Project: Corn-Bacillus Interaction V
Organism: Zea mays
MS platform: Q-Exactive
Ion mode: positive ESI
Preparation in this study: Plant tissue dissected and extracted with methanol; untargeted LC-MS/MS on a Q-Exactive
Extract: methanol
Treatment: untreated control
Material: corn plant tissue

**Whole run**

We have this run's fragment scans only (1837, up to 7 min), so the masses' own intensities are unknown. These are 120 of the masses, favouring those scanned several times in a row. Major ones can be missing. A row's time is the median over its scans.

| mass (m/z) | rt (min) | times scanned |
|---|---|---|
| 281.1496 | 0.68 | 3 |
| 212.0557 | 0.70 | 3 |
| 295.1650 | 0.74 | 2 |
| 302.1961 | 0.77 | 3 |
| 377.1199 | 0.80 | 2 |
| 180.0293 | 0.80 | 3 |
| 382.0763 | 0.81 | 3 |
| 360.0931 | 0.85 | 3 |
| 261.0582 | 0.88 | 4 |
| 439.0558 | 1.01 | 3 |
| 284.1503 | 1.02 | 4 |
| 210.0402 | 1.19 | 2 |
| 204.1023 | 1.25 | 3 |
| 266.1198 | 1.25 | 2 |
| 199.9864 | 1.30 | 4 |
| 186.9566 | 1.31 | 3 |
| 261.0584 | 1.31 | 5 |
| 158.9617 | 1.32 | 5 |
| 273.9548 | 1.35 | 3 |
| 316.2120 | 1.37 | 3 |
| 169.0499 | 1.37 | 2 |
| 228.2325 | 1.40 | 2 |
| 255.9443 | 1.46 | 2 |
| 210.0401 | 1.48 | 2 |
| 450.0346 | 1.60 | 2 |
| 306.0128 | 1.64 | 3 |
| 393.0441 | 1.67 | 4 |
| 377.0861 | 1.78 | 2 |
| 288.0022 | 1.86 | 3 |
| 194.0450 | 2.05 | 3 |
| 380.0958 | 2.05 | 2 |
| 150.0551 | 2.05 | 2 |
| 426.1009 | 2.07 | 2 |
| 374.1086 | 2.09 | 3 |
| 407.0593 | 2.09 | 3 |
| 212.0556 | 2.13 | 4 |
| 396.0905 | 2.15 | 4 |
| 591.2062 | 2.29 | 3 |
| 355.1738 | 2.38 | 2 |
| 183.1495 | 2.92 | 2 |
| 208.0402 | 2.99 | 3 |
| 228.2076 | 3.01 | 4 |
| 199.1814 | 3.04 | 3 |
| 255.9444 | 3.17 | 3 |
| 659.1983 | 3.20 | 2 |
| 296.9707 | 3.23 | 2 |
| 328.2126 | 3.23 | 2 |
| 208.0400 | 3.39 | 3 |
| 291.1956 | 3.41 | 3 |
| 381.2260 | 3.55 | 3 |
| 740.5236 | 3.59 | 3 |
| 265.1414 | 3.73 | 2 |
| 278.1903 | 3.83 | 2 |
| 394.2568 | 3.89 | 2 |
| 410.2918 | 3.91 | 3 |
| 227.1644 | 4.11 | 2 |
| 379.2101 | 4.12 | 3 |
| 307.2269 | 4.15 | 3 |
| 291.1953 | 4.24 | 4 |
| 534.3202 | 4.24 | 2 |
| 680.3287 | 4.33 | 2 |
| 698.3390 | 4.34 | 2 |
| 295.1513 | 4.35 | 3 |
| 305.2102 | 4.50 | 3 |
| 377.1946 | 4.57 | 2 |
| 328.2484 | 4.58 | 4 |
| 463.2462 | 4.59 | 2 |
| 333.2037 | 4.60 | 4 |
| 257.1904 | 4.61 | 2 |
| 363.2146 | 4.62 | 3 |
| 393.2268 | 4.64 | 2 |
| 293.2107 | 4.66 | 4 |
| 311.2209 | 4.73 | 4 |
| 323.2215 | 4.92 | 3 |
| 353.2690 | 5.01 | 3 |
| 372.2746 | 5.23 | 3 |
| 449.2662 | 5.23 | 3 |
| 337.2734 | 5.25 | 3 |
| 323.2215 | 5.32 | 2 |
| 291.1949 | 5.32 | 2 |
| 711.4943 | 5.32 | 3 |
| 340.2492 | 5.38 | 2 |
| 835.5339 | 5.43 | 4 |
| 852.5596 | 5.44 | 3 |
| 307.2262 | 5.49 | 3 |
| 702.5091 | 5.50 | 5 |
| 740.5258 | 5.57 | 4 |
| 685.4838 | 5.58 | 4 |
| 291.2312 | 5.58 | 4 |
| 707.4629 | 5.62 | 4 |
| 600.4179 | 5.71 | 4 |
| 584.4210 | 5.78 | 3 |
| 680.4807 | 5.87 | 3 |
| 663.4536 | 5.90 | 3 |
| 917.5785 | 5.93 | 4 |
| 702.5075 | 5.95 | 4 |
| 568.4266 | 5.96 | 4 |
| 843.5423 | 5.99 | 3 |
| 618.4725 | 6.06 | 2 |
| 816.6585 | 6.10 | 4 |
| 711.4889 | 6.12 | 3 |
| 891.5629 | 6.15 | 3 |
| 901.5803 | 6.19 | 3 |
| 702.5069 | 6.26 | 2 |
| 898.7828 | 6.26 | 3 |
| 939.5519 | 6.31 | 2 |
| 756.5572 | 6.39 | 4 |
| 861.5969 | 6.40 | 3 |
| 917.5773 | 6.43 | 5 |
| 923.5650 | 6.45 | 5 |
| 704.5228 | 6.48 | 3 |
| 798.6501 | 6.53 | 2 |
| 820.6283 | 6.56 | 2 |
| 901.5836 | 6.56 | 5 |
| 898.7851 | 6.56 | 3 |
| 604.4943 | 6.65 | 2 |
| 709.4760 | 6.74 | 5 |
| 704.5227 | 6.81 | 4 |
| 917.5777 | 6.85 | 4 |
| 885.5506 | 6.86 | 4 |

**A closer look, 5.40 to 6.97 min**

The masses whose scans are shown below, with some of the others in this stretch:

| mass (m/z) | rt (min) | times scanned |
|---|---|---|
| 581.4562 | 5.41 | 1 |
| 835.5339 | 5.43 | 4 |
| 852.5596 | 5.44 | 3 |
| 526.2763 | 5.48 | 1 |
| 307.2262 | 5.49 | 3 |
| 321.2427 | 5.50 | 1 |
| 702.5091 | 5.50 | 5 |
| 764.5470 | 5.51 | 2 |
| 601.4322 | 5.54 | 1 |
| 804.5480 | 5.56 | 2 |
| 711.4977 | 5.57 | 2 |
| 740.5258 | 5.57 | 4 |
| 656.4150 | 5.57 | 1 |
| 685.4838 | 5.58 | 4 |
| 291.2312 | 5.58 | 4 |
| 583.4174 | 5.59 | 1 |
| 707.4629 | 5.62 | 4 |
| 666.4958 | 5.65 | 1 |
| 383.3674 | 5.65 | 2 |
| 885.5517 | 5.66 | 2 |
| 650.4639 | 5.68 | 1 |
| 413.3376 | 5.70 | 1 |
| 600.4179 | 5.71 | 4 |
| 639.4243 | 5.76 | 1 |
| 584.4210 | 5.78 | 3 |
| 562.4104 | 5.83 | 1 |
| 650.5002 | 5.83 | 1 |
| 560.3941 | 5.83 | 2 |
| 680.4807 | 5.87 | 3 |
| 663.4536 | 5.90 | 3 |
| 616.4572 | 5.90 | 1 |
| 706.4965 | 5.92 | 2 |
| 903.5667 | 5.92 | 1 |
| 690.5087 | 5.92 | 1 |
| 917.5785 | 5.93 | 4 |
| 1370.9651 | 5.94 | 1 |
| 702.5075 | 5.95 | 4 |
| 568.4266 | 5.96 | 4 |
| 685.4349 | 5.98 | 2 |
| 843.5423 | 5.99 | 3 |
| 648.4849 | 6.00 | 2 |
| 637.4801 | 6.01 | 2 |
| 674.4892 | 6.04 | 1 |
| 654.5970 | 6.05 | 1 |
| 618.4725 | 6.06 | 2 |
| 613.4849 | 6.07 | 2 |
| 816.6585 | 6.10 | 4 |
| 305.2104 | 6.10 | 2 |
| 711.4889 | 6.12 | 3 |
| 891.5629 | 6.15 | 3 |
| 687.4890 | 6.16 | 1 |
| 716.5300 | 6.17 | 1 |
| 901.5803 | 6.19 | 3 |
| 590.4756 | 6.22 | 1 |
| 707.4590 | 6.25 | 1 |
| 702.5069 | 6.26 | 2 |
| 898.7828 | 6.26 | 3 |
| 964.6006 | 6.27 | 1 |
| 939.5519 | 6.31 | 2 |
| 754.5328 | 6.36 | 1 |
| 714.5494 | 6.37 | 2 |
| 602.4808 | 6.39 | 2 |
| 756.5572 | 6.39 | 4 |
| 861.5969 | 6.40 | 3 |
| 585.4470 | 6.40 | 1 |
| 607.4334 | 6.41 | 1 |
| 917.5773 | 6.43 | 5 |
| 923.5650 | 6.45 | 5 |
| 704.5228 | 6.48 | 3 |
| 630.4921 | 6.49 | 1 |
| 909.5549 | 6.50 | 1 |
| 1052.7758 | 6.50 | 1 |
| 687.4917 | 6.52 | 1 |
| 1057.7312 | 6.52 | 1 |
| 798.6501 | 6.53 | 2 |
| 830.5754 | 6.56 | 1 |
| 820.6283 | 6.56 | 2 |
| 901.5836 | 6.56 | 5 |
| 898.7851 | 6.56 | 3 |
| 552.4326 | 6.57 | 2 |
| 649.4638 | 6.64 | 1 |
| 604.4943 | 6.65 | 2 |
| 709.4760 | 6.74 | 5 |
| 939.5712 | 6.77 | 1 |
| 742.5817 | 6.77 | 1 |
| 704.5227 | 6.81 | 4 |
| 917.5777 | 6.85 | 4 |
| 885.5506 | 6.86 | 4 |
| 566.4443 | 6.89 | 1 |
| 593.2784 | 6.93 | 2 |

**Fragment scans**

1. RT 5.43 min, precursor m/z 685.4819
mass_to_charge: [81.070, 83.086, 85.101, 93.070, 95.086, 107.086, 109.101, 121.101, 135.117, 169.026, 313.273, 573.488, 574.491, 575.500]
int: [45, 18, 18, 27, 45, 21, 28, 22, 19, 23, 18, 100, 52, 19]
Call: [M+H]+ of C38H69O8P; a weak lead is CCC=CCC=CCC=CCCCCCCCC(=O)OC(COC(=O)CCCCCCCCCCCCCCC)COP(=O)(O)OC or something close to it.
Peak assignments: 575.500: C37H67O4+; 573.488: C37H65O4+; 313.273: C19H37O3+; 169.026: C4H10O5P+; 135.117: C10H15+; 121.101: C9H13+; 109.101: C8H13+; 107.086: C8H11+; 95.086: C7H11+; 93.070: C7H9+; 85.101: C6H13+; 83.086: C6H11+; 81.070: C6H9+

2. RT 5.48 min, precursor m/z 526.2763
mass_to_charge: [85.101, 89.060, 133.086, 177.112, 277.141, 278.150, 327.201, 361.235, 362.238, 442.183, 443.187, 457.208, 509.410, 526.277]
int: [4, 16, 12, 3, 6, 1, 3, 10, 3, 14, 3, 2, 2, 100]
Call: Tentative composition C28H41NNaO7+. Another ion of the same compound would help confirm this.
Peak assignments: 526.277: precursor; 457.208: C23H32NNaO7+•; 442.183: C22H29NNaO7+; 361.235: C20H34NaO4+; 277.141: C14H22NaO4+; 85.101: C6H13+

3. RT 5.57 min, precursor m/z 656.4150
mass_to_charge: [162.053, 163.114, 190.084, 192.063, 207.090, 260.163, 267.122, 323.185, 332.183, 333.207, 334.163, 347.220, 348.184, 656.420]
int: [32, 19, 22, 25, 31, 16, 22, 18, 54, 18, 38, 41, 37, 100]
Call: No formula scored well. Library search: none.

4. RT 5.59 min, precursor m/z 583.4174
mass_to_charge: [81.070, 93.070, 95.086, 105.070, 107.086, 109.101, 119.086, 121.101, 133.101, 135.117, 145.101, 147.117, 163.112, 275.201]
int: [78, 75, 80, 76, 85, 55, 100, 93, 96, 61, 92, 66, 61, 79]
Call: Likely formula C40H54O3 ([M+H]+, ion C40H55O3+). Likely class: Prenol lipids.
Peak assignments: 275.201: C18H27O2+; 163.112: C11H15O+; 147.117: C11H15+; 145.101: C11H13+; 135.117: C10H15+; 133.101: C10H13+; 121.101: C9H13+; 119.086: C9H11+; 109.101: C8H13+; 107.086: C8H11+; 105.070: C8H9+; 95.086: C7H11+; 93.070: C7H9+; 81.070: C6H9+

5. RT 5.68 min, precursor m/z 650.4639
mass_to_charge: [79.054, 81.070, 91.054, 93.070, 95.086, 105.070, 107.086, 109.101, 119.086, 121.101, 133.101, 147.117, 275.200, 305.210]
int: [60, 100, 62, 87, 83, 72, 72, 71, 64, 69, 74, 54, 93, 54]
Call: Tentative composition C37H64NO8+.
Peak assignments: 305.210: C19H29O3+; 275.200: C18H27O2+; 147.117: C11H15+; 133.101: C10H13+; 121.101: C9H13+; 119.086: C9H11+; 109.101: C8H13+; 107.086: C8H11+; 105.070: C8H9+; 95.086: C7H11+; 93.070: C7H9+; 91.054: C7H7+; 81.070: C6H9+; 79.054: C6H7+

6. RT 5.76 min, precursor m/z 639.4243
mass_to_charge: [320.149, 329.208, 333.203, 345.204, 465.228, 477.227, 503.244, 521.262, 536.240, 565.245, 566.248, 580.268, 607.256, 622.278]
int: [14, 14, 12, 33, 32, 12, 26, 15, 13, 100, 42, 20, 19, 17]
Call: No formula scored well. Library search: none.

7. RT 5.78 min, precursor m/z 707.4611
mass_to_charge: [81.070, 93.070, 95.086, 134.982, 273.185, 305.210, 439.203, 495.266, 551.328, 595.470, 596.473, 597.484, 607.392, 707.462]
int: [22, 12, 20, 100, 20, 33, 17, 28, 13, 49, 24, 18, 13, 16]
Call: This mass peaks at the same time as that of scan 1, and together they fit one molecule, C38H69O8P, as [M+H]+ there and [M+Na]+ here. That would make the ion C38H69NaO8P+.
Peak assignments: 707.462: precursor; 597.484: C37H66NaO4+; 273.185: C18H25O2+; 134.982: CH5NaO4P+; 95.086: C7H11+; 93.070: C7H9+; 81.070: C6H9+
Ranked candidates for C38H69O8P [M+Na]+: CCC=CCC=CCC=CCCCCCCCC(=O)OC(COC(=O)CCCCCCCCCCCCCCC)COP(=O)(O)OC: 0.12; CCCC=CCC=CCCCCCCCC(=O)OC(COC(=O)CCCCCCCC=CCCCCCCCC)COP(=O)(O)OC: 0.04; CCC=CCC=CCC=CCCCCCCCCCC(=O)OC(COC(=O)CCCCCCCCCCCCC)COP(=O)(O)OC: 0.04; other: 0.80

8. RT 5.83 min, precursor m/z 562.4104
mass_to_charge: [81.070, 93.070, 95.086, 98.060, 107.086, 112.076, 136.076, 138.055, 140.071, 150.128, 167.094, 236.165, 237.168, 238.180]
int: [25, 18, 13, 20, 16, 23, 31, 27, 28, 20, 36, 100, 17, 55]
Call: Tentative composition C33H56NO6+.
Peak assignments: 238.180: C14H24NO2+; 236.165: C14H22NO2+; 167.094: C9H13NO2+•; 150.128: C10H16N+; 140.071: C7H10NO2+; 138.055: C7H8NO2+; 136.076: C8H10NO+; 112.076: C6H10NO+; 107.086: C8H11+; 98.060: C5H8NO+; 95.086: C7H11+; 93.070: C7H9+; 81.070: C6H9+

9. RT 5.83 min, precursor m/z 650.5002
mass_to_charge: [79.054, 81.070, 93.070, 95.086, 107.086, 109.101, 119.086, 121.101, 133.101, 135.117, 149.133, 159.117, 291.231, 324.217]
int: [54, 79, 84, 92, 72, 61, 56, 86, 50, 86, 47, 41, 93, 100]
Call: Formula candidates: C38H68NO7+ 0.51. Under C38H68NO7+: assigned ions: 324.217 C18H30NO4+, 291.231 C19H31O2+, 159.117 C12H15+, 149.133 C11H17+, 135.117 C10H15+, 133.101 C10H13+, 121.101 C9H13+, 119.086 C9H11+, 109.101 C8H13+, 107.086 C8H11+, 95.086 C7H11+, 93.070 C7H9+, 81.070 C6H9+, 79.054 C6H7+. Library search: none.

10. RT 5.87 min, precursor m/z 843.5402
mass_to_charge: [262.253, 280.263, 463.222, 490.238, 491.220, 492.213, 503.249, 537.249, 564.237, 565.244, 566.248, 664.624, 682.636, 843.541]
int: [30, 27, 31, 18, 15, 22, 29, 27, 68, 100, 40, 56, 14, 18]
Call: No formula scored well. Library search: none.

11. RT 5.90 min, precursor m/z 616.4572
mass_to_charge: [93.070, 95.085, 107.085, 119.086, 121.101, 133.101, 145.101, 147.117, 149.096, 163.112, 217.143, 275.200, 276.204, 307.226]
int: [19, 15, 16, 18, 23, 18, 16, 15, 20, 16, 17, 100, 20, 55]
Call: Formula candidates: C37H62NO6+ 0.57. Under C37H62NO6+: assigned product ions: 307.226 C19H31O3+, 275.200 C18H27O2+, 217.143 C11H21O4+, 163.112 C11H15O+, 149.096 C10H13O+, 147.117 C11H15+, 145.101 C11H13+, 133.101 C10H13+, 121.101 C9H13+, 119.086 C9H11+, 107.085 C8H11+, 95.085 C7H11+, 93.070 C7H9+. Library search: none.

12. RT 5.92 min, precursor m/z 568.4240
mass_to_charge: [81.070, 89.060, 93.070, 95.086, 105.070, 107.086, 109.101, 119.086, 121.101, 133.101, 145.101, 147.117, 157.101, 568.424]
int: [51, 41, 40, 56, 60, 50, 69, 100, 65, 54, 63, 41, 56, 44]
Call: Tentative composition C40H55O2+. What was isolated is the M+1 isotope of that ion.

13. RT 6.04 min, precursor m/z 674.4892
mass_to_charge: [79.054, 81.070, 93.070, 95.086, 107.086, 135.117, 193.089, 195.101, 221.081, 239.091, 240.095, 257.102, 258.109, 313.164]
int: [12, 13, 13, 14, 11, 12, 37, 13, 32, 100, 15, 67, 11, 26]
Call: Small ions: 135.117 C10H15+, 107.086 C8H11+, 95.086 C7H11+, 93.070 C7H9+, 81.070 C6H9+, 79.054 C6H7+. No formula scored well. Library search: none.

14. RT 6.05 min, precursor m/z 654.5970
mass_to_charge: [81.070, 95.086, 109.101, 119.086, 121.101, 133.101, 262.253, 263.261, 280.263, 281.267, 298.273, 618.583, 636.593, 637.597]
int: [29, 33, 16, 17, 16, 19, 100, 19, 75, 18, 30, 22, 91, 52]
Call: Small ions: 133.101 C10H13+, 121.101 C9H13+, 119.086 C9H11+, 109.101 C8H13+, 95.086 C7H11+, 81.070 C6H9+. No formula scored well. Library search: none.

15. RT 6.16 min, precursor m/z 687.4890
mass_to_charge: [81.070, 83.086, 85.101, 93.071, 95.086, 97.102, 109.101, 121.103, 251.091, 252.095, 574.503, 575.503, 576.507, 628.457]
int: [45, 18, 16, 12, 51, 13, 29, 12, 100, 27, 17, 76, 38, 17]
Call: Small ions: 109.101 C8H13+, 97.102 C7H13+, 95.086 C7H11+, 93.071 C7H9+, 85.101 C6H13+, 83.086 C6H11+, 81.070 C6H9+. No formula scored well. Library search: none.

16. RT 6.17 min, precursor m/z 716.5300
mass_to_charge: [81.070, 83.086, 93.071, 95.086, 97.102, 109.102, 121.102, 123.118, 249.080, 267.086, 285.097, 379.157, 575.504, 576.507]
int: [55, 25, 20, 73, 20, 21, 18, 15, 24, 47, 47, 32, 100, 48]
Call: Small ions: 123.118 C9H15+, 121.102 C9H13+, 109.102 C8H13+, 97.102 C7H13+, 95.086 C7H11+, 93.071 C7H9+, 83.086 C6H11+, 81.070 C6H9+. No formula scored well. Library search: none.

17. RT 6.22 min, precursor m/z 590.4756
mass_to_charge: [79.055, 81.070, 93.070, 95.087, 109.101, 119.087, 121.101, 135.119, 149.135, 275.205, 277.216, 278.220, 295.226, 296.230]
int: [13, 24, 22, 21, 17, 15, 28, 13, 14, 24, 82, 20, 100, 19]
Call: Likely formula C36H60O5 ([M+NH4]+, ion C36H64NO5+). A better scan would help confirm this.
Peak assignments: 295.226: C18H31O3+; 277.216: C18H29O2+; 121.101: C9H13+; 109.101: C8H13+; 95.087: C7H11+; 93.070: C7H9+; 81.070: C6H9+; 79.055: C6H7+

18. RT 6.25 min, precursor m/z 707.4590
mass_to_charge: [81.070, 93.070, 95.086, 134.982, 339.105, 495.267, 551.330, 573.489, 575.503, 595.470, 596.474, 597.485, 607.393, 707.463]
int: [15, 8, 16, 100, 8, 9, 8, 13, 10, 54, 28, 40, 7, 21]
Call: Tentative composition C38H69NaO8P+. A better scan would help confirm this.
Peak assignments: 707.463: precursor; 597.485: C37H66NaO4+; 134.982: CH5NaO4P+; 95.086: C7H11+; 93.070: C7H9+; 81.070: C6H9+
Ranked candidates for C38H69O8P [M+Na]+: CCC=CCC=CCC=CCCCCCCCC(=O)OC(COC(=O)CCCCCCCCCCCCCCC)COP(=O)(O)OC: 0.09; CCCC=CCC=CCCCCCCCC(=O)OC(COC(=O)CCCCCCCC=CCCCCCCCC)COP(=O)(O)OC: 0.03; CCC=CCC=CCC=CCCCCCCCCCC(=O)OC(COC(=O)CCCCCCCCCCCCC)COP(=O)(O)OC: 0.03; other: 0.85

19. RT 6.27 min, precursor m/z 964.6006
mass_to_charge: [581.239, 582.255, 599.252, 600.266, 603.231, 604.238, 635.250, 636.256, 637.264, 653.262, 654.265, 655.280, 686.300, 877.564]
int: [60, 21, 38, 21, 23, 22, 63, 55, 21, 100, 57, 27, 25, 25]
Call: No formula scored well. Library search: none.

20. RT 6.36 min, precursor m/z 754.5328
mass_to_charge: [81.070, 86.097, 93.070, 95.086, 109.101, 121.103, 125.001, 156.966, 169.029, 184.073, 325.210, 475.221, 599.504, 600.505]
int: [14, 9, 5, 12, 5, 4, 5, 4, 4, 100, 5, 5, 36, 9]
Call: Likely formula C42H76NO8P ([M+H]+, ion C42H77NO8P+). Likely class: Glycerophospholipids.
Peak assignments: 599.504: C39H67O4+; 184.073: C5H15NO4P+; 109.101: C8H13+; 95.086: C7H11+; 93.070: C7H9+; 86.097: C5H12N+; 81.070: C6H9+

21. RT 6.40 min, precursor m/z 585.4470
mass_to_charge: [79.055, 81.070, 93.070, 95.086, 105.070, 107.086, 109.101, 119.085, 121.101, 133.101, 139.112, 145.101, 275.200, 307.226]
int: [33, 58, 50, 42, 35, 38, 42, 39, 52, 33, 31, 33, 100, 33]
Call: Tentative composition C37H61O5+.
Peak assignments: 307.226: C19H31O3+; 275.200: C18H27O2+; 145.101: C11H13+; 139.112: C9H15O+; 133.101: C10H13+; 121.101: C9H13+; 119.085: C9H11+; 109.101: C8H13+; 107.086: C8H11+; 105.070: C8H9+; 95.086: C7H11+; 93.070: C7H9+; 81.070: C6H9+; 79.055: C6H7+

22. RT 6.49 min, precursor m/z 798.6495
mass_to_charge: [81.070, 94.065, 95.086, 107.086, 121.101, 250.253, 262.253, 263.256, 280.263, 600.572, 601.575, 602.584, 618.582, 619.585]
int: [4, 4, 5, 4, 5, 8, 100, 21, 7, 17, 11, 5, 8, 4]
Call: A weak lead: HexCer 40:2;O3, C46H87NO9, [M+H]+.
Peak assignments: 618.582: C40H76NO3+; 602.584: C40H76NO2+; 600.572: C40H74NO2+; 280.263: C18H34NO+; 262.253: C18H32N+; 250.253: C17H32N+; 121.101: C9H13+; 95.086: C7H11+; 94.065: C6H8N+

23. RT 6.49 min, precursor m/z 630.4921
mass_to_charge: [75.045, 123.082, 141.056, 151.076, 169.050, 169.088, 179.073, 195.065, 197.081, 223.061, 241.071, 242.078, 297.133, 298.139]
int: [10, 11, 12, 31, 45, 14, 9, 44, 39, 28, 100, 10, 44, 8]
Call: Likely formula C35H64O8 ([M+NH4]+, ion C35H68NO8+).
Peak assignments: 297.133: C15H21O6+; 242.078: C11H14O6+•; 241.071: C11H13O6+; 223.061: C11H11O5+; 197.081: C10H13O4+; 195.065: C10H11O4+; 169.088: C12H11N+•; 169.050: C8H9O4+; 151.076: C9H11O2+; 75.045: C3H7O2+

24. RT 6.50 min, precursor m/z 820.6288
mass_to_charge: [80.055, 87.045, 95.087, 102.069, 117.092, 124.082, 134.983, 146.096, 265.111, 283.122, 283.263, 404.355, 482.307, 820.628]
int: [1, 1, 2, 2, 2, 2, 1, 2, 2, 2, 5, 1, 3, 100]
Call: Elutes with scan 22, and together they fit one molecule, C46H87NO9, as [M+H]+ there and [M+Na]+ here. Probably HexCer 40:2;O3, C46H87NO9, as [M+Na]+. Another ion of the same compound would help confirm this.
Peak assignments: 820.628: precursor; 482.307: C24H45NNaO7+; 404.355: C26H46NO2+; 283.263: C18H35O2+; 283.122: C17H17NO3+•; 265.111: C17H15NO2+•; 146.096: C10H12N+; 87.045: C4H7O2+

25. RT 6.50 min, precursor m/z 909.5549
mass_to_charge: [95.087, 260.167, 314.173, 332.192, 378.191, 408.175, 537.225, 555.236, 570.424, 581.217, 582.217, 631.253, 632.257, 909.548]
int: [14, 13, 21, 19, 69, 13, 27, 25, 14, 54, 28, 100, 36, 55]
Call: Tentative composition C55H74N4NaO6+. Another ion of the same compound would help confirm this.
Peak assignments: 909.548: precursor; 582.217: C35H31N2NaO5+•; 581.217: C34H30N4NaO4+; 95.087: C7H11+

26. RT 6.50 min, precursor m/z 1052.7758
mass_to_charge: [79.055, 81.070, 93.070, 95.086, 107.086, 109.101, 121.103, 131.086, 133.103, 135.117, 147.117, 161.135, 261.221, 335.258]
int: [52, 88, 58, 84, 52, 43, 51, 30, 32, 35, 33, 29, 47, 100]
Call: Small ions: 147.117 C11H15+, 135.117 C10H15+, 131.086 C10H11+, 109.101 C8H13+, 107.086 C8H11+, 95.086 C7H11+, 93.070 C7H9+, 81.070 C6H9+, 79.055 C6H7+. No formula scored well. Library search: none.

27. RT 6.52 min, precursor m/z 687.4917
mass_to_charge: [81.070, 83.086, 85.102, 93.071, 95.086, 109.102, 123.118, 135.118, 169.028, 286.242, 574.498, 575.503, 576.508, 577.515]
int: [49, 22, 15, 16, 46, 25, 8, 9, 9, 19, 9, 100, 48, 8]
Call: Likely formula C38H71O8P ([M+H]+, ion C38H72O8P+). Likely class: Glycerophospholipids.
Peak assignments: 577.515: C37H69O4+; 575.503: C37H67O4+; 123.118: C9H15+; 109.102: C8H13+; 95.086: C7H11+; 85.102: C6H13+; 83.086: C6H11+; 81.070: C6H9+
Ranked candidates for C38H71O8P [M+H]+: CCCCCC=CCC=CCCCCCCCC(=O)OC(COC(=O)CCCCCCCCCCCCCCC)COP(=O)(O)OC: 0.21; CCCCCCCC=CCCCCCCCC(=O)OCC(COP(=O)(O)OC)OC(=O)CCCCCCCC=CCCCCCCC: 0.05; other: 0.74

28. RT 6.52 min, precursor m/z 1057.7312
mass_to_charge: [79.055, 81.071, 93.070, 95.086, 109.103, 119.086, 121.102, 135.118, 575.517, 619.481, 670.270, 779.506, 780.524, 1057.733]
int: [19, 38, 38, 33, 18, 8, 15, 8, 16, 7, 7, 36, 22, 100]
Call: Small ions: 135.118 C10H15+, 119.086 C9H11+, 95.086 C7H11+, 93.070 C7H9+, 81.071 C6H9+, 79.055 C6H7+. No formula scored well. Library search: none.

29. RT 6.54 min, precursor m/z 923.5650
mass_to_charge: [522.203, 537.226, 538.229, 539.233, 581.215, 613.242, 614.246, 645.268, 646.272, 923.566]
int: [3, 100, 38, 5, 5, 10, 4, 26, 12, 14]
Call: Tentative composition C56H76N4NaO6+. Another ion of the same compound would help confirm this.
Peak assignments: 923.566: precursor; 613.242: C35H34N4NaO5+; 581.215: C34H30N4NaO4+

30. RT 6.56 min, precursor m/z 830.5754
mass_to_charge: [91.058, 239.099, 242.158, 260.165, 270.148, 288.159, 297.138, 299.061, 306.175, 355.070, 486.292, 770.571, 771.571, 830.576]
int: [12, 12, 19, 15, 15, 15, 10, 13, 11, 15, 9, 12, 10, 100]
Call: No formula scored well. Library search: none.

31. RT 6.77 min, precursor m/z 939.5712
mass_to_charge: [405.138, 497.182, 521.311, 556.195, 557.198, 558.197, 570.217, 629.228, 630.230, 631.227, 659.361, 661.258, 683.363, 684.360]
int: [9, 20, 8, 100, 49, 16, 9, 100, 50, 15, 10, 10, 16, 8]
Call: No formula scored well. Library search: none.

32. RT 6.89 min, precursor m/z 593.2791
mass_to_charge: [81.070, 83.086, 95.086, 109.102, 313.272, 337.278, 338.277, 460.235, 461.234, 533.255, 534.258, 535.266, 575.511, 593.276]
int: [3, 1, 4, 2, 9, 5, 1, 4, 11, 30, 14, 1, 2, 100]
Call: Tentative composition C35H37N4O5+. A better scan would help confirm this.
Peak assignments: 593.276: precursor; 533.255: C33H33N4O3+; 461.234: C30H29N4O+; 460.235: C28H32N2O4+•; 109.102: C8H13+; 95.086: C7H11+; 83.086: C6H11+; 81.070: C6H9+

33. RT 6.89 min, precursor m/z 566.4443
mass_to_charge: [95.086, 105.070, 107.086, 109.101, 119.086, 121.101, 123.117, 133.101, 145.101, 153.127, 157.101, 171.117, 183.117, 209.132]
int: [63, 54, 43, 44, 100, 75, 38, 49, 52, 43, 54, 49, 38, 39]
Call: Small ions: 171.117 C13H15+, 157.101 C12H13+, 145.101 C11H13+, 133.101 C10H13+, 123.117 C9H15+, 121.101 C9H13+, 119.086 C9H11+, 109.101 C8H13+, 107.086 C8H11+, 105.070 C8H9+, 95.086 C7H11+. Formula candidates: C33H60NO6+ 0.25. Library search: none.

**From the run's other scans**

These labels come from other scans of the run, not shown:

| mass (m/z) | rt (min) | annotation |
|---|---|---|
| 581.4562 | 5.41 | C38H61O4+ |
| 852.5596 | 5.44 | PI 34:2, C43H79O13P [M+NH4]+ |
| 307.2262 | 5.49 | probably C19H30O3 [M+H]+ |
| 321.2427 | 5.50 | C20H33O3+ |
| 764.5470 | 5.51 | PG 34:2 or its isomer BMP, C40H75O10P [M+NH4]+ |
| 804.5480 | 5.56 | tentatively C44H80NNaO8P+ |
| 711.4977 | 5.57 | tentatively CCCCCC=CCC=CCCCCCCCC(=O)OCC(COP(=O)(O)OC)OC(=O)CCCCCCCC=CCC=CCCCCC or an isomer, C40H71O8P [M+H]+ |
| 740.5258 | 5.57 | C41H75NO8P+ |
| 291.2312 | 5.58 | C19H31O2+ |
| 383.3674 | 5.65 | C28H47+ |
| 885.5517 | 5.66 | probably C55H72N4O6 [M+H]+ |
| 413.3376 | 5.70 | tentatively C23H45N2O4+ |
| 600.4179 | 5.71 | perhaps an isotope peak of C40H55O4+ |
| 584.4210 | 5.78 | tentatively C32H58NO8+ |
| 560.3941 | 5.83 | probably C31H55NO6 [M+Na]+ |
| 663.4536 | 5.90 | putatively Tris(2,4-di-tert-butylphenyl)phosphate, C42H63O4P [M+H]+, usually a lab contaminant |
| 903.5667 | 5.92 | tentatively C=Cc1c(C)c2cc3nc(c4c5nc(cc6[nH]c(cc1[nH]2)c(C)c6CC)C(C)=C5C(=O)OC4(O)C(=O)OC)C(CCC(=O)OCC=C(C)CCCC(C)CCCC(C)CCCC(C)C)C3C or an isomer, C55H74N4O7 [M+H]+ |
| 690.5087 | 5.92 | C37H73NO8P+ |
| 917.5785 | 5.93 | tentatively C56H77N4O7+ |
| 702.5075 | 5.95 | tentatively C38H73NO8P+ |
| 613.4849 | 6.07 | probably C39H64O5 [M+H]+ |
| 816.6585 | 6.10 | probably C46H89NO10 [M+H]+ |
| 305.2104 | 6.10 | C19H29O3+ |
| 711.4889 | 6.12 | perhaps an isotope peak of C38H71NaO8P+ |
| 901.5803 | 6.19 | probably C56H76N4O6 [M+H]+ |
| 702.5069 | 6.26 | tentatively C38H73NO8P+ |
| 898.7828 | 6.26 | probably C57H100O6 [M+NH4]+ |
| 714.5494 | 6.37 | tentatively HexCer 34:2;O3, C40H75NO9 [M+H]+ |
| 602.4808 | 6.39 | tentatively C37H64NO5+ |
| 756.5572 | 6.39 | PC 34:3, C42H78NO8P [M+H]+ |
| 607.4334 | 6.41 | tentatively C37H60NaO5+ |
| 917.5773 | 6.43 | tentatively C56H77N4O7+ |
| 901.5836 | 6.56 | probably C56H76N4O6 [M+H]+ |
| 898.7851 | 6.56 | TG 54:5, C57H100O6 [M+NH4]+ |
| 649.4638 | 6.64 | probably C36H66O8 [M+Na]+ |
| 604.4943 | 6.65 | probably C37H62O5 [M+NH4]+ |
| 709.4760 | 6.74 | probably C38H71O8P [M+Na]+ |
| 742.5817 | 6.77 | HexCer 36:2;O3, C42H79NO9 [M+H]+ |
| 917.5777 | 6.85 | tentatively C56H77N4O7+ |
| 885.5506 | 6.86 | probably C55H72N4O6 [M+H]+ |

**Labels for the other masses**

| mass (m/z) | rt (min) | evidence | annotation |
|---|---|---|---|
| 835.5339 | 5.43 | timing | probably [M+H]+ of the molecule that gives 852.5596 (PI 34:2) |
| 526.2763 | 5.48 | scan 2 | tentatively C28H41NNaO7+ |
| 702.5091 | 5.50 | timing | probably [M+NH4]+ of the molecule that gives 685.4838 (C38H69O8P) |
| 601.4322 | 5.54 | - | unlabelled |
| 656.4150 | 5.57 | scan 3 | unlabelled |
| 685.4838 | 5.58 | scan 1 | tentatively CCC=CCC=CCC=CCCCCCCCC(=O)OC(COC(=O)CCCCCCCCCCCCCCC)COP(=O)(O)OC or an isomer, C38H69O8P [M+H]+ |
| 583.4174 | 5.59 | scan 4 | probably C40H54O3 [M+H]+ |
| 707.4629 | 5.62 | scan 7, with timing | probably [M+Na]+ of the molecule that gives 685.4838 (C38H69O8P) |
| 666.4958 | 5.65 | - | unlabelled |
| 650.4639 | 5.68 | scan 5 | tentatively C37H64NO8+ |
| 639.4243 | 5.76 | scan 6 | unlabelled |
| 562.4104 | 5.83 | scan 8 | tentatively C33H56NO6+ |
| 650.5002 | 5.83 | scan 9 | unlabelled |
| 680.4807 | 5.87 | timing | probably [M+NH4]+ of the molecule that gives 663.4536 (putatively Tris(2,4-di-tert-butylphenyl)phosphate), usually a lab contaminant |
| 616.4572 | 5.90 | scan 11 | unlabelled |
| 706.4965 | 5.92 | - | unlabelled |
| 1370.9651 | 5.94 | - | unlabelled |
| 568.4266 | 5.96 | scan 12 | perhaps an isotope peak of C40H55O2+ |
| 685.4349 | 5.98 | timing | probably [M+Na]+ of the molecule that gives 663.4536 (putatively Tris(2,4-di-tert-butylphenyl)phosphate), usually a lab contaminant |
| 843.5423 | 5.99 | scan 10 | unlabelled |
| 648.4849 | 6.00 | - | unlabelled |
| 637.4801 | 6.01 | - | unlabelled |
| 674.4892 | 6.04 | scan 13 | unlabelled |
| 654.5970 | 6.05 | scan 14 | unlabelled |
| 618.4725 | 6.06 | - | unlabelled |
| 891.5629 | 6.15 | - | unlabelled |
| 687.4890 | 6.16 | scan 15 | unlabelled |
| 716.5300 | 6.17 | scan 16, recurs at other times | unlabelled (perhaps background, or a peak's tail) |
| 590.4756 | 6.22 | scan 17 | probably C36H60O5 [M+NH4]+ |
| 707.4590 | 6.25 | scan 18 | tentatively C38H69NaO8P+ |
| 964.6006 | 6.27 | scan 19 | unlabelled |
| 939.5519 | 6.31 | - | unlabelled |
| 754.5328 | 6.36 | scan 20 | probably C42H76NO8P [M+H]+ |
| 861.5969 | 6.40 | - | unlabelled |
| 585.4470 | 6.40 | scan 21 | tentatively C37H61O5+ |
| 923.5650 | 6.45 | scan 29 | tentatively C56H76N4NaO6+ |
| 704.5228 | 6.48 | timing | probably [M+NH4]+ of the molecule that gives 687.4917 (C38H71O8P) |
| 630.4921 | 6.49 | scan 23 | probably C35H64O8 [M+NH4]+ |
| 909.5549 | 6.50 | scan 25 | tentatively C55H74N4NaO6+ |
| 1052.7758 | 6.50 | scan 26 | unlabelled |
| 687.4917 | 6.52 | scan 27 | probably C38H71O8P [M+H]+ |
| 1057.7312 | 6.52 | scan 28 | unlabelled |
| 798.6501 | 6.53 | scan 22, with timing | probably [M+H]+ of the molecule that gives 820.6283 (likely HexCer 40:2;O3) |
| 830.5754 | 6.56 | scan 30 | unlabelled |
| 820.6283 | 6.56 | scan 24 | likely HexCer 40:2;O3, C46H87NO9 [M+Na]+ |
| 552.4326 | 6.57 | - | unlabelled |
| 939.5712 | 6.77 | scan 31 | unlabelled |
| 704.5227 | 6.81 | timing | probably [M+NH4]+ of the molecule that gives 709.4760 (C38H71O8P) |
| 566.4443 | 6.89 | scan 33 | unlabelled |
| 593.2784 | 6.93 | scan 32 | tentatively C35H37N4O5+ |

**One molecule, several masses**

- At 5.44 min, 2 masses probably come from one molecule, PI 34:2 (C43H79O13P): 852.5596 [M+NH4]+ and 835.5339 [M+H]+.
- At 5.58 min, 3 masses probably come from one molecule, tentatively CCC=CCC=CCC=CCCCCCCCC(=O)OC(COC(=O)CCCCCCCCCCCCCCC)COP(=O)(O)OC or an isomer (C38H69O8P): 685.4838 [M+H]+, 707.4629 [M+Na]+ and 702.5091 [M+NH4]+.
- At 5.90 min, 3 masses probably come from one molecule, putatively Tris(2,4-di-tert-butylphenyl)phosphate (C42H63O4P), usually a lab contaminant: 663.4536 [M+H]+, 685.4349 [M+Na]+ and 680.4807 [M+NH4]+.
- At 6.52 min, 2 masses probably come from one molecule, C38H71O8P: 687.4917 [M+H]+ and 704.5228 [M+NH4]+.
- At 6.56 min, 2 masses probably come from one molecule, likely HexCer 40:2;O3 (C46H87NO9): 820.6283 [M+Na]+ and 798.6501 [M+H]+.
- At 6.74 min, 2 masses probably come from one molecule, C38H71O8P: 709.4760 [M+Na]+ and 704.5227 [M+NH4]+.